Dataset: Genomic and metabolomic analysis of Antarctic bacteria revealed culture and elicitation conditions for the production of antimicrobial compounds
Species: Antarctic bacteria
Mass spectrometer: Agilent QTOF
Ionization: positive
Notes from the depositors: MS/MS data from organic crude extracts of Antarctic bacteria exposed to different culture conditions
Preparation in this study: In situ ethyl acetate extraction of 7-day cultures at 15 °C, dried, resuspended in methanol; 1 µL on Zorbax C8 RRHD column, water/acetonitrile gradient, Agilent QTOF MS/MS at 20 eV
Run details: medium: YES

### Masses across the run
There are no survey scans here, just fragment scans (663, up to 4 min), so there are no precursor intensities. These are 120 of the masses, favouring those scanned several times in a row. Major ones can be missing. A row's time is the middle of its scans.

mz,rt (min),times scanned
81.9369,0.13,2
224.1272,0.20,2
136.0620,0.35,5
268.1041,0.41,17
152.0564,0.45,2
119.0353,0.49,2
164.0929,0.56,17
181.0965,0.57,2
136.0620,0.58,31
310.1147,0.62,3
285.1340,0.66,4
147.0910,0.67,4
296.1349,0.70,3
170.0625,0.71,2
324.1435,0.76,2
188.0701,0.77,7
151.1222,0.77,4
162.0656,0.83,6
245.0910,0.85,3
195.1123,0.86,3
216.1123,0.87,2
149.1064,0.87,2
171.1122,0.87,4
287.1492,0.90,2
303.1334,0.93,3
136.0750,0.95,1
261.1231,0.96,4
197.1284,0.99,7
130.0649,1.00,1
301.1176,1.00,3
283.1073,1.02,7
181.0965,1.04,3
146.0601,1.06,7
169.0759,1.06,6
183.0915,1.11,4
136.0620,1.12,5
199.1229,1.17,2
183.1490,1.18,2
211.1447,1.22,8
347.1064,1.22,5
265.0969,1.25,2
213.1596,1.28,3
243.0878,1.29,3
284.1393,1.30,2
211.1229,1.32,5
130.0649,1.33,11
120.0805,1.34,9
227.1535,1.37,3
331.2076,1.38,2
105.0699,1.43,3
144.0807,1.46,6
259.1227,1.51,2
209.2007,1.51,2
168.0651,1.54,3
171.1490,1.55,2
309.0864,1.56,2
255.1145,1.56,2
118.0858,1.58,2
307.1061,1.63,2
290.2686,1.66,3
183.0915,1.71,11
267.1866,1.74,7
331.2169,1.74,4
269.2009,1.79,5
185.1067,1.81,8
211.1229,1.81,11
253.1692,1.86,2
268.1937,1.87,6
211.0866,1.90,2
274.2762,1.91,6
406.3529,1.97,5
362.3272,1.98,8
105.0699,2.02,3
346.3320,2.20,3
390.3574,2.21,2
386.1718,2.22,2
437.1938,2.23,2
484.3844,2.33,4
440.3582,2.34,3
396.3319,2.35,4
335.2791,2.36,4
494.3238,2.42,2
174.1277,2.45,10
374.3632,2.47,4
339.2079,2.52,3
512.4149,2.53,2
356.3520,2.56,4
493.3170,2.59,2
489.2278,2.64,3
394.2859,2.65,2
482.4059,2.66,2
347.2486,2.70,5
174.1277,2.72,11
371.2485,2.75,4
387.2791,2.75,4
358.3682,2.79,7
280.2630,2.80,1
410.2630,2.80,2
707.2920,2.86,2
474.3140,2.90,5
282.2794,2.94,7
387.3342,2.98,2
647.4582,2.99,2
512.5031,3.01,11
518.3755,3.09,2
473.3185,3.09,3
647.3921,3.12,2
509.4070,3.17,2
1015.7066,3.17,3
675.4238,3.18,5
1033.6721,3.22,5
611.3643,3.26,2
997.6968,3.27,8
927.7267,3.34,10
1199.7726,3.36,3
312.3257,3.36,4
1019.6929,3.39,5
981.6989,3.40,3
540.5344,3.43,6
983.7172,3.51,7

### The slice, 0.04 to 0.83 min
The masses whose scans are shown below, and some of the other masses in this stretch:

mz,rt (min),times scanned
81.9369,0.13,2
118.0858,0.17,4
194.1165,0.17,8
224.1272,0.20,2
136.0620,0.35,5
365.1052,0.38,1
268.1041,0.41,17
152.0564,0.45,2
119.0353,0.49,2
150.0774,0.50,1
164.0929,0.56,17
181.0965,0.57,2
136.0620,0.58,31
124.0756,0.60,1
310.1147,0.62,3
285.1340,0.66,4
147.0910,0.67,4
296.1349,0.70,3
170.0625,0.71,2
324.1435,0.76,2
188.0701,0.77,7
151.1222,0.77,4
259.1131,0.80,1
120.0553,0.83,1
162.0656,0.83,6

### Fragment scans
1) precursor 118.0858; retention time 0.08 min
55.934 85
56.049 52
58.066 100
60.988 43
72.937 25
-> The ion is C5H12NO2+. Much of the strong signal is not assigned to this ion.

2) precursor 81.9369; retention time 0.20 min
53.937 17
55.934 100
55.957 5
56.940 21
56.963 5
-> Reads as inorganic or metal-containing ion.

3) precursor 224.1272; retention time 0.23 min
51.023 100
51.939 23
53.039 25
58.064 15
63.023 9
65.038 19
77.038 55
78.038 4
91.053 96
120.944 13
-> The ion is C12H18NO3+. A better scan would help confirm this.
Annotated peaks:
- 91.053: C7H7+
- 77.038: C6H5+
- 65.038: C5H5+
- 63.023: C5H3+
- 58.064: C3H8N+
- 53.039: C4H5+
- 51.023: C4H3+

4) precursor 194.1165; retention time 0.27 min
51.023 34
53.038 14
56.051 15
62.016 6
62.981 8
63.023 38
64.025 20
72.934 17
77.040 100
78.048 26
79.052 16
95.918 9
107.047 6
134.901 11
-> Ion C11H16NO2+, likely [M+H]+ of C11H15NO2; structure open.
Possible structures for C11H15NO2 [M+H]+ (probability):
- 3,4-Methylenedioxy-N-methylamphetamine (MDMA), CNC(C)Cc1ccc2c(c1)OCO2 (21%)
- other (79%)
Annotated peaks:
- 107.047: C7H7O+ loss of C4H9NO
- 77.040: C6H5+
- 63.023: C5H3+
- 56.051: C3H6N+
- 53.038: C4H5+
- 51.023: C4H3+

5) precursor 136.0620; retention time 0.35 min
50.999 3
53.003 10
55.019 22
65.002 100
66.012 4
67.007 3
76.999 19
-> Ion formula probably C5H6N5+. A better scan would help confirm this. Much of the strong signal is not assigned to this ion.

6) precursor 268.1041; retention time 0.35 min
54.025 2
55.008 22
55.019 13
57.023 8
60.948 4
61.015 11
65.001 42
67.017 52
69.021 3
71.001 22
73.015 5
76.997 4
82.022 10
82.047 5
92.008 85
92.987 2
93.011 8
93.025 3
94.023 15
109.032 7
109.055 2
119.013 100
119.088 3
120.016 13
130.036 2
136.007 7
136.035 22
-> Likely Adenosine, Nc1ncnc2c1ncn2C1OC(CO)C(O)C1O (C10H13N5O4, [M+H]+). Class: Purine nucleosides. A better scan would help confirm this.
Possible structures for C10H13N5O4 [M+H]+ (probability):
- Adenosine, Nc1ncnc2c1ncn2C1OC(CO)C(O)C1O (74%)
- other (26%)
Annotated peaks:
- 67.017: C4H3O+
- 65.001: C4HO+

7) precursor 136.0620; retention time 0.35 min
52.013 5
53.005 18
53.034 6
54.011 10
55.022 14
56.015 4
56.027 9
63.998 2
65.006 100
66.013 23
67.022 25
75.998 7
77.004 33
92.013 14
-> Ion formula probably C5H6N5+. A better scan would help confirm this. Much of the strong signal is not assigned to this ion.

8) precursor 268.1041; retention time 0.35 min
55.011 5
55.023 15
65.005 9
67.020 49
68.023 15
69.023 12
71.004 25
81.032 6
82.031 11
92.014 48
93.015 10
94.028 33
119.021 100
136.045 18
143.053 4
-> Likely Adenosine, Nc1ncnc2c1ncn2C1OC(CO)C(O)C1O (C10H13N5O4, [M+H]+). Class: Purine nucleosides. A better scan would help confirm this.
Possible structures for C10H13N5O4 [M+H]+ (probability):
- Adenosine, Nc1ncnc2c1ncn2C1OC(CO)C(O)C1O (74%)
- other (26%)
Annotated peaks:
- 94.028: C5H4NO+
- 81.032: C5H5O+

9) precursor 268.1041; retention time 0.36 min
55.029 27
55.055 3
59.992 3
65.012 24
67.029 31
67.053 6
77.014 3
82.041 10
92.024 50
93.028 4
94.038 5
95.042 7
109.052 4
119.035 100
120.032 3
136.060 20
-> Likely Adenosine, Nc1ncnc2c1ncn2C1OC(CO)C(O)C1O (C10H13N5O4, [M+H]+).
Possible structures for C10H13N5O4 [M+H]+ (probability):
- Adenosine, Nc1ncnc2c1ncn2C1OC(CO)C(O)C1O (79%)
- other (21%)
Annotated peaks:
- 119.035: C5H3N4+
- 109.052: C4H5N4+
- 92.024: C4H2N3+
- 67.053: C5H7+
- 67.029: C3H3N2+
- 65.012: C3HN2+
- 55.029: C2H3N2+

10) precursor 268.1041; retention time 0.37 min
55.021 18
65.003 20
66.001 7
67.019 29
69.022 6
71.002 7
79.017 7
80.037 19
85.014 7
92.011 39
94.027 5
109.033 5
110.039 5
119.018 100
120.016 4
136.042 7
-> Likely Adenosine, Nc1ncnc2c1ncn2C1OC(CO)C(O)C1O (C10H13N5O4, [M+H]+). A better scan would help confirm this.
Possible structures for C10H13N5O4 [M+H]+ (probability):
- Adenosine, Nc1ncnc2c1ncn2C1OC(CO)C(O)C1O (74%)
- other (26%)
Annotated peaks:
- 79.017: C5H3O+
- 67.019: C4H3O+
- 65.003: C4HO+

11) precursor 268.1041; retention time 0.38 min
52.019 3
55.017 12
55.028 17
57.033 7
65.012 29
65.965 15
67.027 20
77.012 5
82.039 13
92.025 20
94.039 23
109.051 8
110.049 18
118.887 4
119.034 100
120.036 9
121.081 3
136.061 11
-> Likely Adenosine, Nc1ncnc2c1ncn2C1OC(CO)C(O)C1O (C10H13N5O4, [M+H]+).
Possible structures for C10H13N5O4 [M+H]+ (probability):
- Adenosine, Nc1ncnc2c1ncn2C1OC(CO)C(O)C1O (78%)
- other (22%)
Annotated peaks:
- 136.061: C5H6N5+ protonated adenine
- 109.051: C4H5N4+
- 94.039: C4H4N3+
- 92.025: C4H2N3+
- 82.039: C3H4N3+
- 77.012: C4HN2+
- 65.012: C3HN2+
- 57.033: C3H5O+
- 55.028: C2H3N2+
- 55.017: C3H3O+

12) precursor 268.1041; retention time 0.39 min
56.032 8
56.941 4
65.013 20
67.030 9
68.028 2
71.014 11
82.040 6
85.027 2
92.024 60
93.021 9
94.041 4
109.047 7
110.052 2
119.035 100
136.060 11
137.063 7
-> Likely Adenosine, Nc1ncnc2c1ncn2C1OC(CO)C(O)C1O (C10H13N5O4, [M+H]+). Class: Purine nucleosides.
Possible structures for C10H13N5O4 [M+H]+ (probability):
- Adenosine, Nc1ncnc2c1ncn2C1OC(CO)C(O)C1O (77%)
- other (23%)
Annotated peaks:
- 119.035: C5H3N4+
- 92.024: C4H2N3+
- 82.040: C3H4N3+
- 71.014: C3H3O2+
- 67.030: C3H3N2+
- 65.013: C3HN2+

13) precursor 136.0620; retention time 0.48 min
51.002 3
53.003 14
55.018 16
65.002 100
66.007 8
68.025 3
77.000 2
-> Ion formula probably C5H6N5+. A better scan would help confirm this. Much of the strong signal is not assigned to this ion.

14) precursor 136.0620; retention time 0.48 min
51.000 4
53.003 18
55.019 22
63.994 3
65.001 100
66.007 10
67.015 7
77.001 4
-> Ion formula probably C5H6N5+. A better scan would help confirm this. Much of the strong signal is not assigned to this ion.

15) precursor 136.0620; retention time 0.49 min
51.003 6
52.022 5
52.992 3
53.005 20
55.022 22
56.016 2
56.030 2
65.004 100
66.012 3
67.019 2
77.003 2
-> Ion formula probably C5H6N5+. A better scan would help confirm this. Much of the strong signal is not assigned to this ion.

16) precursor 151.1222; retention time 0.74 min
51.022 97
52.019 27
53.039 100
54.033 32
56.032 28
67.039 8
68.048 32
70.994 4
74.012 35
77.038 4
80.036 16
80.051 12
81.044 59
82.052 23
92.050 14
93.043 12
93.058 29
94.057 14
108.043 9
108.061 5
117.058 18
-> Ion C9H15N2+, likely [M+H]+ of C9H14N2; structure open.
Annotated peaks:
- 93.043: C5H5N2+ loss of C4H10
- 92.050: C6H6N+ loss of C3H9N
- 81.044: C4H5N2+ loss of C5H10
- 80.051: C5H6N+ loss of C4H9N
- 77.038: C6H5+ loss of C3H10N2
- 68.048: C4H6N+ loss of C5H9N
- 54.033: C3H4N+ loss of C6H11N
- 53.039: C4H5+ loss of C5H10N2
- 52.019: C3H2N+ loss of C6H13N
- 51.022: C4H3+

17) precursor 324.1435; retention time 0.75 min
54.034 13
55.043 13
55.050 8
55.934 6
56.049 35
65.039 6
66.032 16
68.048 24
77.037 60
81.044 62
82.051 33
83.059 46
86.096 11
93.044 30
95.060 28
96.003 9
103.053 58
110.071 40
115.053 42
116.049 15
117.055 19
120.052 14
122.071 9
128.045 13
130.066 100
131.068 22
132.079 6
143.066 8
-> Fragments with one fitting formula: 95.060 C5H7N2+, 86.096 C5H12N+, 65.039 C5H5+, 56.049 C3H6N+, 54.034 C3H4N+. Ranked ion formulas (unconfirmed): C17H18N5O2+ 0.20.

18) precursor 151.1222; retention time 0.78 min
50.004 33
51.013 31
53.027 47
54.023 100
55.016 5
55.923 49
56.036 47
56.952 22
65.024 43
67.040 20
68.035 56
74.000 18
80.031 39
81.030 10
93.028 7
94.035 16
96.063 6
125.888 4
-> Ion formula probably C9H15N2+. A better scan would help confirm this. Much of the strong signal is not assigned to this ion.

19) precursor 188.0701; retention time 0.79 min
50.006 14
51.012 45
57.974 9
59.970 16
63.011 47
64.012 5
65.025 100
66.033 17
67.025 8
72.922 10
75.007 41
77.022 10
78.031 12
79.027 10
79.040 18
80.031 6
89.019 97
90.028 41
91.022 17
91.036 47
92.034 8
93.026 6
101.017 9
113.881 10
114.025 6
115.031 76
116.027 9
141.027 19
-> The ion is C11H10NO2+. A better scan would help confirm this. Much of the strong signal is not assigned to this ion.

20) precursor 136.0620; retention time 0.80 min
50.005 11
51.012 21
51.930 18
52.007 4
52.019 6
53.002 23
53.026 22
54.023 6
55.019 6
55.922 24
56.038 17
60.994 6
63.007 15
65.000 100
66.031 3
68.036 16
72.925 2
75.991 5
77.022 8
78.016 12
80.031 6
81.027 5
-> The ion is C5H6N5+. A better scan would help confirm this. Much of the strong signal is not assigned to this ion.

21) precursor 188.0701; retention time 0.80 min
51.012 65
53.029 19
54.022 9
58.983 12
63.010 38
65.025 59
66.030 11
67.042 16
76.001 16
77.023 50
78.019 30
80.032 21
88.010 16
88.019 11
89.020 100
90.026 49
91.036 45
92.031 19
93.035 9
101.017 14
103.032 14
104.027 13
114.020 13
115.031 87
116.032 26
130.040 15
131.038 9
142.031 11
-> The ion is C11H10NO2+. A better scan would help confirm this. Much of the strong signal is not assigned to this ion.

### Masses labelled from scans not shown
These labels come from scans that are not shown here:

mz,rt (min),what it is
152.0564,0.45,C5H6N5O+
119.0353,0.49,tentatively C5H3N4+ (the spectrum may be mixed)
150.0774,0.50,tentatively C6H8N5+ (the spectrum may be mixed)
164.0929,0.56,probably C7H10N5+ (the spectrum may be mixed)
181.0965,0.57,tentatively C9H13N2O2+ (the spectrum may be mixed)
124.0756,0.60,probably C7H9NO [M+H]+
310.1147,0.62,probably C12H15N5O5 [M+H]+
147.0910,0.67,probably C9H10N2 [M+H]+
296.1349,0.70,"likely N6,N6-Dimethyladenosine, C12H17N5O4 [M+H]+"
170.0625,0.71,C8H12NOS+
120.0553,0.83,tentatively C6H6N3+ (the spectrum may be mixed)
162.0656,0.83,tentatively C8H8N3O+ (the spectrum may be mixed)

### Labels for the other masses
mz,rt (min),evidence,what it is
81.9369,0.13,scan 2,probably an inorganic or metal-containing ion
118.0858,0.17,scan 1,probably C5H12NO2+ (the spectrum may be mixed)
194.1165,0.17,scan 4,probably C11H15NO2 [M+H]+
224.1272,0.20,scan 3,probably C12H18NO3+
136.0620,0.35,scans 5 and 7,tentatively C5H6N5+ (the spectrum may be mixed)
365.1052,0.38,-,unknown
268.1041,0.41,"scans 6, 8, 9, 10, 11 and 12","likely Adenosine, C10H13N5O4 [M+H]+"
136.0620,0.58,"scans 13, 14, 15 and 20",tentatively C5H6N5+ (the spectrum may be mixed)
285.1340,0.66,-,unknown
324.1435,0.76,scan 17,unknown
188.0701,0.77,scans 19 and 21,probably C11H10NO2+ (the spectrum may be mixed)
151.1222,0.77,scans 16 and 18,probably C9H14N2 [M+H]+
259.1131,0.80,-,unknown